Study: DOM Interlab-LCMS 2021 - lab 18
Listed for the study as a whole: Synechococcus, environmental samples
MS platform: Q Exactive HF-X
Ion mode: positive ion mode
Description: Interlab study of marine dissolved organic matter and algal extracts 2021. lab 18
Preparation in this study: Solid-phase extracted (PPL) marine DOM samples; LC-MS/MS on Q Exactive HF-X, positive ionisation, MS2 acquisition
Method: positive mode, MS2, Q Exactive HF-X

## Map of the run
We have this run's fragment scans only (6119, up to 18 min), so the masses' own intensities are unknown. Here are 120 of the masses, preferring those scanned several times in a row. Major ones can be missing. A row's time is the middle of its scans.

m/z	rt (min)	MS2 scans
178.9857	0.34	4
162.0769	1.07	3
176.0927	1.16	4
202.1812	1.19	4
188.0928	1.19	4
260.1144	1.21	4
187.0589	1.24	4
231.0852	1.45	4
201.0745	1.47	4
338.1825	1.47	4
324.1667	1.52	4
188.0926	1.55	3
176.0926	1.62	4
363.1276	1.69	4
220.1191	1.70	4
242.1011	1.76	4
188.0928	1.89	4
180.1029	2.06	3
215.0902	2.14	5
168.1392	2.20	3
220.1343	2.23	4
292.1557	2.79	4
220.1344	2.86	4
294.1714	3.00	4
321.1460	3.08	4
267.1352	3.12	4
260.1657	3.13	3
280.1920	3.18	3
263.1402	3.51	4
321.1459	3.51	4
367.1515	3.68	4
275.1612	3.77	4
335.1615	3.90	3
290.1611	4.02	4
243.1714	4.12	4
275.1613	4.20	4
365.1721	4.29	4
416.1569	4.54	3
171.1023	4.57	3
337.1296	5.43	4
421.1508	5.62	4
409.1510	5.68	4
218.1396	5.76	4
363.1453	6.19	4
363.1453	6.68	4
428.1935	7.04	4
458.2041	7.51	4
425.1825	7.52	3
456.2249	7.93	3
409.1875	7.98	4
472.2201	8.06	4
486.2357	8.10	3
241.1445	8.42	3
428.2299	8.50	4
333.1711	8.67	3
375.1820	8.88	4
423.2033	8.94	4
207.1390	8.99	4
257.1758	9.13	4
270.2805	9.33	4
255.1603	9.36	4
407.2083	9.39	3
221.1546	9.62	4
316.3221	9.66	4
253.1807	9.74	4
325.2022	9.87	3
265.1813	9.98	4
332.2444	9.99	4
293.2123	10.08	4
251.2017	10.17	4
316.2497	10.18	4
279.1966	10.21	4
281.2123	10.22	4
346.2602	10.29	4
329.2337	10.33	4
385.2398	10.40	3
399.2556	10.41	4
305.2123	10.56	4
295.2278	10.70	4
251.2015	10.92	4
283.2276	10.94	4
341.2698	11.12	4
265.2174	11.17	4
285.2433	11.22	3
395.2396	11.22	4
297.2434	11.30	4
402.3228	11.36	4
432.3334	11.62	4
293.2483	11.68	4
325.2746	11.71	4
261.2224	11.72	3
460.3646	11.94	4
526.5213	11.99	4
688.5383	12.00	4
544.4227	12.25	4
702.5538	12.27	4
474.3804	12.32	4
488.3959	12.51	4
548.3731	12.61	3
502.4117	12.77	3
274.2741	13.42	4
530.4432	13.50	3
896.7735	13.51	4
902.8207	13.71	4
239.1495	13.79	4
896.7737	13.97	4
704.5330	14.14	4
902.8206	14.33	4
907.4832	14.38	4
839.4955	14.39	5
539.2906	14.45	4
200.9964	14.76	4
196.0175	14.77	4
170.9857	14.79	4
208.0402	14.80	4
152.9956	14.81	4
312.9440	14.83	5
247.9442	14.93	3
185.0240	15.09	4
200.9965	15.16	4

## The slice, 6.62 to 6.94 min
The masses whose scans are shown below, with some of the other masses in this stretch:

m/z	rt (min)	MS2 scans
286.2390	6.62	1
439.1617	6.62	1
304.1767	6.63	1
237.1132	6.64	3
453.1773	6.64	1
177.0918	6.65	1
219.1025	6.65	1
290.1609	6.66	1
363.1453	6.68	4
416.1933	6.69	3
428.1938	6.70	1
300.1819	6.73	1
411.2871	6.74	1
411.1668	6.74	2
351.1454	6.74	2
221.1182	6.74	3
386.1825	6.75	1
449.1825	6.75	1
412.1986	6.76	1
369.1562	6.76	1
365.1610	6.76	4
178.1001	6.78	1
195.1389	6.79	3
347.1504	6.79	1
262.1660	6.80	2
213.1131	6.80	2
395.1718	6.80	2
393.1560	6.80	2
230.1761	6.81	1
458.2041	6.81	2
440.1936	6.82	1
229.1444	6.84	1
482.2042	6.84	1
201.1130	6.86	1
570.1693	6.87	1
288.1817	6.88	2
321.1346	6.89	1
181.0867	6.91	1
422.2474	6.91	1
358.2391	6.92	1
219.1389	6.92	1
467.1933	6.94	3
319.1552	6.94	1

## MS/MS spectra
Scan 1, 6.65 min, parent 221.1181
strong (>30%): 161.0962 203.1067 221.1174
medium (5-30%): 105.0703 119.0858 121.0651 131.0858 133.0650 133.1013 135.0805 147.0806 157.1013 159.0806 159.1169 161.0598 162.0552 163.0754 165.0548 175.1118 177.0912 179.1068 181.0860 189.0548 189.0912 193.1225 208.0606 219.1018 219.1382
Ion formula C13H17O3+; adduct and structure open.
Annotated peaks:
  105.0703 = C8H9+
  119.0858 = C9H11+
  121.0651 = C8H9O+
  131.0858 = C10H11+
  133.0650 = C9H9O+
  133.1013 = C10H13+
  135.0805 = C9H11O+
  147.0806 = C10H11O+
  157.1013 = C12H13+
  159.0806 = C11H11O+
  159.1169 = C12H15+
  161.0598 = C10H9O2+
  161.0962 = C11H13O+
  163.0754 = C10H11O2+
  165.0548 = C9H9O3+
  175.1118 = C12H15O+
  177.0912 = C11H13O2+
  179.1068 = C11H15O2+
  181.0860 = C10H13O3+
  189.0912 = C12H13O2+
  193.1225 = C12H17O2+
  203.1067 = C13H15O2+
  221.1174 = C13H17O3+ precursor

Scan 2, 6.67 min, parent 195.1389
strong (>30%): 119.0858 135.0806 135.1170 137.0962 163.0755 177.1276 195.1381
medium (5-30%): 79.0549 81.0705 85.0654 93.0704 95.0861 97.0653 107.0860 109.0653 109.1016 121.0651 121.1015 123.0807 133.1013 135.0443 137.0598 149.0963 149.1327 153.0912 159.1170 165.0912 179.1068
Ion formula C12H19O2+; adduct and structure open.
Annotated peaks:
  79.0549 = C6H7+
  81.0705 = C6H9+
  85.0654 = C5H9O+
  93.0704 = C7H9+
  95.0861 = C7H11+
  97.0653 = C6H9O+
  107.0860 = C8H11+
  109.0653 = C7H9O+
  109.1016 = C8H13+
  119.0858 = C9H11+
  121.0651 = C8H9O+
  121.1015 = C9H13+
  123.0807 = C8H11O+
  133.1013 = C10H13+
  135.0806 = C9H11O+
  135.1170 = C10H15+
  137.0598 = C8H9O2+
  137.0962 = C9H13O+
  149.0963 = C10H13O+
  149.1327 = C11H17+
  153.0912 = C9H13O2+
  159.1170 = C12H15+
  165.0912 = C10H13O2+
  177.1276 = C12H17O+
  179.1068 = C11H15O2+
  195.1381 = C12H19O2+ precursor

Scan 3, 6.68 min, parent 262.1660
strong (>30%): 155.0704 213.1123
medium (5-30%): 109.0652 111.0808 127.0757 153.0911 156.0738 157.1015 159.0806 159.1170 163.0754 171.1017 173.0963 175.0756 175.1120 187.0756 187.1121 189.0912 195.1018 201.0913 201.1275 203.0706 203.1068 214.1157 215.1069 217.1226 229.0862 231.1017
Ion formula C12H24NO5+; adduct and structure open. This scan alone may not settle the call.

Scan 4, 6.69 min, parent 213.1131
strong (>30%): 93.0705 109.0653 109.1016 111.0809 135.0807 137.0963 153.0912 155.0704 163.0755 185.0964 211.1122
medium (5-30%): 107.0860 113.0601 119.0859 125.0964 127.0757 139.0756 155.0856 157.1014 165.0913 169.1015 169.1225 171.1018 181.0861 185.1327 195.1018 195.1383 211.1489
Likely formula C11H16O4 ([M+H]+, ion C11H17O4+).
Annotated peaks:
  93.0705 = C7H9+
  107.0860 = C8H11+
  109.0653 = C7H9O+
  109.1016 = C8H13+
  111.0809 = C7H11O+
  113.0601 = C6H9O2+
  119.0859 = C9H11+
  125.0964 = C8H13O+
  127.0757 = C7H11O2+
  135.0807 = C9H11O+
  137.0963 = C9H13O+
  139.0756 = C8H11O2+
  153.0912 = C9H13O2+
  155.0704 = C8H11O3+
  163.0755 = C10H11O2+
  165.0913 = C10H13O2+
  169.1225 = C10H17O2+
  171.1018 = C9H15O3+
  181.0861 = C10H13O3+
  195.1018 = C11H15O3+

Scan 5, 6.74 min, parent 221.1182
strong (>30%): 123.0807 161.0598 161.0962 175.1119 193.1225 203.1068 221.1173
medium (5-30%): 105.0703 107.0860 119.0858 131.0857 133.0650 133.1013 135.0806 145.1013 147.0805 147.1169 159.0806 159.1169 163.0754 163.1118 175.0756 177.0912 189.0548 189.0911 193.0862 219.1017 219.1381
Ion formula C13H17O3+; adduct and structure open.
Annotated peaks:
  105.0703 = C8H9+
  107.0860 = C8H11+
  119.0858 = C9H11+
  123.0807 = C8H11O+
  131.0857 = C10H11+
  133.0650 = C9H9O+
  133.1013 = C10H13+
  135.0806 = C9H11O+
  145.1013 = C11H13+
  147.0805 = C10H11O+
  147.1169 = C11H15+
  159.0806 = C11H11O+
  159.1169 = C12H15+
  161.0598 = C10H9O2+
  161.0962 = C11H13O+
  163.0754 = C10H11O2+
  163.1118 = C11H15O+
  175.0756 = C11H11O2+
  175.1119 = C12H15O+
  177.0912 = C11H13O2+
  189.0911 = C12H13O2+
  193.0862 = C11H13O3+
  193.1225 = C12H17O2+
  203.1068 = C13H15O2+
  221.1173 = C13H17O3+ precursor

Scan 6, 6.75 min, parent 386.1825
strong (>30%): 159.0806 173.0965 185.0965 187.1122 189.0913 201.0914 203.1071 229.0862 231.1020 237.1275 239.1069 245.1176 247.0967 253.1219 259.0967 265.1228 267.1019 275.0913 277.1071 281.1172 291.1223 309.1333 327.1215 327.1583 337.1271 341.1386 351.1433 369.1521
Likely formula C18H24O8 ([M+NH4]+, ion C18H28NO8+).
Annotated peaks:
  159.0806 = C11H11O+
  173.0965 = C12H13O+
  185.0965 = C13H13O+
  187.1122 = C13H15O+
  189.0913 = C12H13O2+
  201.0914 = C13H13O2+
  203.1071 = C13H15O2+
  237.1275 = C17H17O+
  239.1069 = C16H15O2+
  245.1176 = C15H17O3+
  253.1219 = C17H17O2+
  259.0967 = C15H15O4+
  267.1019 = C17H15O3+
  275.0913 = C15H15O5+
  277.1071 = C15H17O5+
  291.1223 = C16H19O5+
  309.1333 = C16H21O6+
  337.1271 = C17H21O7+
  351.1433 = C18H23O7+
Chance of each structure for C18H24O8 [M+NH4]+:
  COC1CC(C)(O)C2(O)CCC(C)(C=C3OC(=O)C(COC(C)=O)=C31)O2 0.13
  tetramethyl adamantane-1,3,5,7-tetracarboxylate, COC(=O)C12CC3(C(=O)OC)CC(C(=O)OC)(C1)CC(C(=O)OC)(C2)C3 0.03
  none of these 0.84

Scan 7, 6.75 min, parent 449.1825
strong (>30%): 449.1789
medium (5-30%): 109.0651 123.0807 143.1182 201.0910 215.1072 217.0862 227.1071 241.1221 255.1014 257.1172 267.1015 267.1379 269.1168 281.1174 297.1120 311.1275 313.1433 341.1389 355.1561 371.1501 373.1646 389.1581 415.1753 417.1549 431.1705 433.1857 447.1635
Best ion formula, uncertain: C23H29O9+.
Annotated peaks:
  109.0651 = C7H9O+
  123.0807 = C8H11O+
  201.0910 = C13H13O2+
  215.1072 = C14H15O2+
  217.0862 = C13H13O3+
  227.1071 = C15H15O2+
  241.1221 = C16H17O2+
  255.1014 = C16H15O3+
  257.1172 = C16H17O3+
  267.1015 = C17H15O3+
  267.1379 = C18H19O2+
  269.1168 = C17H17O3+
  281.1174 = C18H17O3+
  297.1120 = C18H17O4+
  311.1275 = C19H19O4+
  313.1433 = C19H21O4+
  341.1389 = C20H21O5+
  355.1561 = C21H23O5+
  371.1501 = C21H23O6+
  373.1646 = C21H25O6+
  417.1549 = C22H25O8+
  431.1705 = C23H27O8+
  449.1789 = C23H29O9+ precursor

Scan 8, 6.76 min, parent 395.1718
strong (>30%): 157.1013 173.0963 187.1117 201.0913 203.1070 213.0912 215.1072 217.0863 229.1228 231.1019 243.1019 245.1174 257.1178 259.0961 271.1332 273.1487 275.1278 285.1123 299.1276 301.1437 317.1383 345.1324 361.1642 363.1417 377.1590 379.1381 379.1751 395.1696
Ion formula C20H27O8+; adduct and structure open.
Annotated peaks:
  157.1013 = C12H13+
  173.0963 = C12H13O+
  187.1117 = C13H15O+
  201.0913 = C13H13O2+
  203.1070 = C13H15O2+
  213.0912 = C14H13O2+
  215.1072 = C14H15O2+
  217.0863 = C13H13O3+
  229.1228 = C15H17O2+
  231.1019 = C14H15O3+
  243.1019 = C15H15O3+
  245.1174 = C15H17O3+
  257.1178 = C16H17O3+
  259.0961 = C15H15O4+
  271.1332 = C17H19O3+
  273.1487 = C17H21O3+
  275.1278 = C16H19O4+
  285.1123 = C17H17O4+
  299.1276 = C18H19O4+
  301.1437 = C18H21O4+
  317.1383 = C18H21O5+
  345.1324 = C19H21O6+
  377.1590 = C20H25O7+
  379.1381 = C19H23O8+
  395.1696 = C20H27O8+ precursor

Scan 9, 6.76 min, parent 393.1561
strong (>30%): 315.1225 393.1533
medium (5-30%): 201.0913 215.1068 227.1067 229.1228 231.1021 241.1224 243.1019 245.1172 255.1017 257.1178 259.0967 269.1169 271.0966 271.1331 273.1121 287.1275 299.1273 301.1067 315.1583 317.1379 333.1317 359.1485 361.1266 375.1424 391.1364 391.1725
Likely formula C20H24O8 ([M+H]+, ion C20H25O8+).
Annotated peaks:
  201.0913 = C13H13O2+
  215.1068 = C14H15O2+
  227.1067 = C15H15O2+
  229.1228 = C15H17O2+
  231.1021 = C14H15O3+
  241.1224 = C16H17O2+
  243.1019 = C15H15O3+
  245.1172 = C15H17O3+
  255.1017 = C16H15O3+
  257.1178 = C16H17O3+
  259.0967 = C15H15O4+
  269.1169 = C17H17O3+
  271.0966 = C16H15O4+
  271.1331 = C17H19O3+
  273.1121 = C16H17O4+
  287.1275 = C17H19O4+
  299.1273 = C18H19O4+
  301.1067 = C17H17O5+
  315.1225 = C18H19O5+
  315.1583 = C19H23O4+
  317.1379 = C18H21O5+
  393.1533 = C20H25O8+ precursor

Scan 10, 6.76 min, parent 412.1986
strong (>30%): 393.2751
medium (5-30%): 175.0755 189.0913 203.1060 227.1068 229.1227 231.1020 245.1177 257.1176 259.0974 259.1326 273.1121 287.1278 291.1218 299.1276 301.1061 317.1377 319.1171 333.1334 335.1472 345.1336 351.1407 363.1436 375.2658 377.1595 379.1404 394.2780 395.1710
Likely formula C20H26O8 ([M+NH4]+, ion C20H30NO8+).
Annotated peaks:
  175.0755 = C11H11O2+
  189.0913 = C12H13O2+
  203.1060 = C13H15O2+
  229.1227 = C15H17O2+
  231.1020 = C14H15O3+
  245.1177 = C15H17O3+
  259.1326 = C16H19O3+
  287.1278 = C17H19O4+
  291.1218 = C16H19O5+
  299.1276 = C18H19O4+
  301.1061 = C17H17O5+
  317.1377 = C18H21O5+
  319.1171 = C17H19O6+
  333.1334 = C18H21O6+
  345.1336 = C19H21O6+
  363.1436 = C19H23O7+
  377.1595 = C20H25O7+
  395.1710 = C20H27O8+

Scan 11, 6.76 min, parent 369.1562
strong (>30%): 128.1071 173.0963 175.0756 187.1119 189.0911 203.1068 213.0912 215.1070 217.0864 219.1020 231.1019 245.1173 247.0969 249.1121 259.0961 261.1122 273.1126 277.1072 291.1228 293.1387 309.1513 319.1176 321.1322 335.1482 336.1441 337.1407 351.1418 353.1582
Comes out with scan 6, and together they fit one molecule, C18H24O8, as [M+NH4]+ there and [M+H]+ here. That would make the ion C18H25O8+.
Annotated peaks:
  173.0963 = C12H13O+
  175.0756 = C11H11O2+
  187.1119 = C13H15O+
  189.0911 = C12H13O2+
  203.1068 = C13H15O2+
  215.1070 = C14H15O2+
  217.0864 = C13H13O3+
  219.1020 = C13H15O3+
  231.1019 = C14H15O3+
  245.1173 = C15H17O3+
  247.0969 = C14H15O4+
  249.1121 = C14H17O4+
  259.0961 = C15H15O4+
  261.1122 = C15H17O4+
  273.1126 = C16H17O4+
  277.1072 = C15H17O5+
  291.1228 = C16H19O5+
  293.1387 = C16H21O5+
  319.1176 = C17H19O6+
  321.1322 = C17H21O6+

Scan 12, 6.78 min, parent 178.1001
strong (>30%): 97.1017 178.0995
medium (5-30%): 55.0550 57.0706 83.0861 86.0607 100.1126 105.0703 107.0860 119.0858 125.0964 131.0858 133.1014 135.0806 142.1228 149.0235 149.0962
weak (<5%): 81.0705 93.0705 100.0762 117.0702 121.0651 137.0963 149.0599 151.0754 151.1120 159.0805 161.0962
Likely formula C8H16ClNO ([M+H]+, ion C8H17ClNO+).
Annotated peaks:
  55.0550 = C4H7+
  57.0706 = C4H9+
  81.0705 = C6H9+
  83.0861 = C6H11+
  86.0607 = C4H8NO+
  93.0705 = C7H9+
  97.1017 = C7H13+
  100.0762 = C5H10NO+
  100.1126 = C6H14N+
  142.1228 = C8H16NO+
  178.0995 = C8H17ClNO+ precursor
Chance of each structure for C8H16ClNO [M+H]+:
  8-chlorooctanamide, NC(=O)CCCCCCCCl 0.33
  3-chlorooctanamide, CCCCCC(Cl)CC(N)=O 0.06
  none of these 0.61

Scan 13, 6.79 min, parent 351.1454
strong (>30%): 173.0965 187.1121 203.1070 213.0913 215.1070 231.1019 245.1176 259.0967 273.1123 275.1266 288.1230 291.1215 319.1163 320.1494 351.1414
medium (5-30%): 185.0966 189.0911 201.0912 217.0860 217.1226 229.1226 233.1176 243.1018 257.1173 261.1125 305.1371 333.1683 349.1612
Neutral losses: C6H10O5 to 189.0911.

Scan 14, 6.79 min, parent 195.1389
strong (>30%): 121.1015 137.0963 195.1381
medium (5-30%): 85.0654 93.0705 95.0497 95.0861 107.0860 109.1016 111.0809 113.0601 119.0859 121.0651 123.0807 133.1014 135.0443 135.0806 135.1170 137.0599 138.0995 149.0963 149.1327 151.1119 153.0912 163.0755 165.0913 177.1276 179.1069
Ion formula C12H19O2+; adduct and structure open.
Annotated peaks:
  85.0654 = C5H9O+
  93.0705 = C7H9+
  95.0497 = C6H7O+
  95.0861 = C7H11+
  107.0860 = C8H11+
  109.1016 = C8H13+
  111.0809 = C7H11O+
  113.0601 = C6H9O2+
  119.0859 = C9H11+
  121.0651 = C8H9O+
  121.1015 = C9H13+
  123.0807 = C8H11O+
  133.1014 = C10H13+
  135.0806 = C9H11O+
  135.1170 = C10H15+
  137.0599 = C8H9O2+
  137.0963 = C9H13O+
  149.0963 = C10H13O+
  149.1327 = C11H17+
  151.1119 = C10H15O+
  153.0912 = C9H13O2+
  165.0913 = C10H13O2+
  177.1276 = C12H17O+
  179.1069 = C11H15O2+
  195.1381 = C12H19O2+ precursor

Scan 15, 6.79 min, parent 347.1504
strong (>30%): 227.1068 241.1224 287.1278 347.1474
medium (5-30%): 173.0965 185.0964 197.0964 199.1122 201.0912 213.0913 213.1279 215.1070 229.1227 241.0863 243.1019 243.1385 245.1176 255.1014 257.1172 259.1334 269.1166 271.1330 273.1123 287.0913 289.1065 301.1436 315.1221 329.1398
Ion formula C19H23O6+; adduct and structure open.
Annotated peaks:
  173.0965 = C12H13O+
  185.0964 = C13H13O+
  197.0964 = C14H13O+
  199.1122 = C14H15O+
  201.0912 = C13H13O2+
  213.0913 = C14H13O2+
  213.1279 = C15H17O+
  215.1070 = C14H15O2+
  227.1068 = C15H15O2+
  229.1227 = C15H17O2+
  241.0863 = C15H13O3+
  241.1224 = C16H17O2+
  243.1019 = C15H15O3+
  243.1385 = C16H19O2+
  245.1176 = C15H17O3+
  255.1014 = C16H15O3+
  257.1172 = C16H17O3+
  259.1334 = C16H19O3+
  269.1166 = C17H17O3+
  271.1330 = C17H19O3+
  273.1123 = C16H17O4+
  287.0913 = C16H15O5+
  287.1278 = C17H19O4+
  289.1065 = C16H17O5+
  301.1436 = C18H21O4+
  315.1221 = C18H19O5+
  329.1398 = C19H21O5+
  347.1474 = C19H23O6+ precursor

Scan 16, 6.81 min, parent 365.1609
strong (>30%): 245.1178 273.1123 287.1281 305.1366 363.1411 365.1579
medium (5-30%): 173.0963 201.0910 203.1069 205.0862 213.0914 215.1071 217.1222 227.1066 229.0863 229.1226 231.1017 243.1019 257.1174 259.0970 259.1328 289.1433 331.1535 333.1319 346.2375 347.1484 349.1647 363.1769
Likely formula C19H24O7 ([M+H]+, ion C19H25O7+).
Annotated peaks:
  173.0963 = C12H13O+
  201.0910 = C13H13O2+
  203.1069 = C13H15O2+
  205.0862 = C12H13O3+
  213.0914 = C14H13O2+
  215.1071 = C14H15O2+
  217.1222 = C14H17O2+
  227.1066 = C15H15O2+
  229.0863 = C14H13O3+
  229.1226 = C15H17O2+
  231.1017 = C14H15O3+
  243.1019 = C15H15O3+
  245.1178 = C15H17O3+
  257.1174 = C16H17O3+
  259.0970 = C15H15O4+
  259.1328 = C16H19O3+
  273.1123 = C16H17O4+
  287.1281 = C17H19O4+
  289.1433 = C17H21O4+
  347.1484 = C19H23O6+
  365.1579 = C19H25O7+ precursor

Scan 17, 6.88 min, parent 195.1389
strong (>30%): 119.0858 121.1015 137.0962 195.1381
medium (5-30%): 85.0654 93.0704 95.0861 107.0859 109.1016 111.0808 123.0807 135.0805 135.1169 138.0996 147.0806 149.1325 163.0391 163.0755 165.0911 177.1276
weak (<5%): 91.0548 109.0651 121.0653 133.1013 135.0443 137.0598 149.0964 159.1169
Ion formula C12H19O2+; adduct and structure open.
Annotated peaks:
  85.0654 = C5H9O+
  91.0548 = C7H7+
  93.0704 = C7H9+
  95.0861 = C7H11+
  107.0859 = C8H11+
  109.1016 = C8H13+
  111.0808 = C7H11O+
  119.0858 = C9H11+
  121.1015 = C9H13+
  123.0807 = C8H11O+
  135.0805 = C9H11O+
  135.1169 = C10H15+
  137.0962 = C9H13O+
  147.0806 = C10H11O+
  149.0964 = C10H13O+
  149.1325 = C11H17+
  165.0911 = C10H13O2+
  177.1276 = C12H17O+
  195.1381 = C12H19O2+ precursor

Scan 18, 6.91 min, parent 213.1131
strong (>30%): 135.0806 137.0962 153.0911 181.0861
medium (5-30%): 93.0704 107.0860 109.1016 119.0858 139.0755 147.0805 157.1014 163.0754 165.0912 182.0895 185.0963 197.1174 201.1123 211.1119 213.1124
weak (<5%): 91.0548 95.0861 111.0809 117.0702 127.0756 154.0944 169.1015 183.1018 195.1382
Likely formula C11H16O4 ([M+H]+, ion C11H17O4+).
Annotated peaks:
  91.0548 = C7H7+
  93.0704 = C7H9+
  107.0860 = C8H11+
  109.1016 = C8H13+
  111.0809 = C7H11O+
  117.0702 = C9H9+
  119.0858 = C9H11+
  127.0756 = C7H11O2+
  135.0806 = C9H11O+
  137.0962 = C9H13O+
  139.0755 = C8H11O2+
  147.0805 = C10H11O+
  153.0911 = C9H13O2+
  163.0754 = C10H11O2+
  165.0912 = C10H13O2+
  181.0861 = C10H13O3+
  183.1018 = C10H15O3+
  213.1124 = C11H17O4+ precursor

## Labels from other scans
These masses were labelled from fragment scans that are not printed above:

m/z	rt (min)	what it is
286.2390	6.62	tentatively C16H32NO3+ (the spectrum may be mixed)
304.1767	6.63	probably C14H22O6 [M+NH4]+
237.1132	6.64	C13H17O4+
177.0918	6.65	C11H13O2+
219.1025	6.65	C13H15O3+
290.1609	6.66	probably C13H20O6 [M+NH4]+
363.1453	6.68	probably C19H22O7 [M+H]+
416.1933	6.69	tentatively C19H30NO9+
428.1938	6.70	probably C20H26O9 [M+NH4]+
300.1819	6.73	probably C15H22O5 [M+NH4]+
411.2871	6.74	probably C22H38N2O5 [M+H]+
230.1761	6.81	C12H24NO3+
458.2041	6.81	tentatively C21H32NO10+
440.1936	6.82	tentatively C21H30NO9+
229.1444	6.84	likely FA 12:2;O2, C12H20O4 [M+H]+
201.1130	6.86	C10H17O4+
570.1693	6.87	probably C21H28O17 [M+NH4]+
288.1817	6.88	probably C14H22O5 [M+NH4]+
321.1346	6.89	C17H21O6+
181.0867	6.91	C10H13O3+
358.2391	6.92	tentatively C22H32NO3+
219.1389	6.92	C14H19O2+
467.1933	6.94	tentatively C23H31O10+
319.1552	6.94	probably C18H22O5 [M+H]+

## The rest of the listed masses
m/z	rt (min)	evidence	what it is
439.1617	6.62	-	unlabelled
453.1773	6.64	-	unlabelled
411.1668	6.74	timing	probably [M+H]+ of the molecule that gives 428.1938 (C20H26O9)
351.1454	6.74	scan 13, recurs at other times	unlabelled (perhaps background, or a peak's tail)
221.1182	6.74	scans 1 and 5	C13H17O3+
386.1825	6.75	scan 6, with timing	probably [M+NH4]+ of the molecule that gives 369.1562 (C18H24O8)
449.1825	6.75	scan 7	tentatively C23H29O9+
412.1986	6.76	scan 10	probably C20H26O8 [M+NH4]+
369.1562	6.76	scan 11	probably C18H24O8 [M+H]+
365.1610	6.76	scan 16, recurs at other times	probably C19H24O7 [M+H]+ (perhaps background, or a peak's tail)
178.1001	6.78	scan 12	probably C8H16ClNO [M+H]+
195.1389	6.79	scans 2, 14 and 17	C12H19O2+
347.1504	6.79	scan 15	C19H23O6+
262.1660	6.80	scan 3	probably C12H24NO5+
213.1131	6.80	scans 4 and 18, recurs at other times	probably C11H16O4 [M+H]+ (perhaps background, or a peak's tail)
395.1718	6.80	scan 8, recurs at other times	C20H27O8+ (perhaps background, or a peak's tail)
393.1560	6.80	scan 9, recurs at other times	probably C20H24O8 [M+H]+ (perhaps background, or a peak's tail)
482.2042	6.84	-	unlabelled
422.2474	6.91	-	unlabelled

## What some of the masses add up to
- At 6.70 min, 2 masses probably come from one molecule, C20H26O9: 428.1938 [M+NH4]+ and 411.1668 [M+H]+.
- At 6.76 min, 2 masses probably come from one molecule, C18H24O8: 369.1562 [M+H]+ and 386.1825 [M+NH4]+.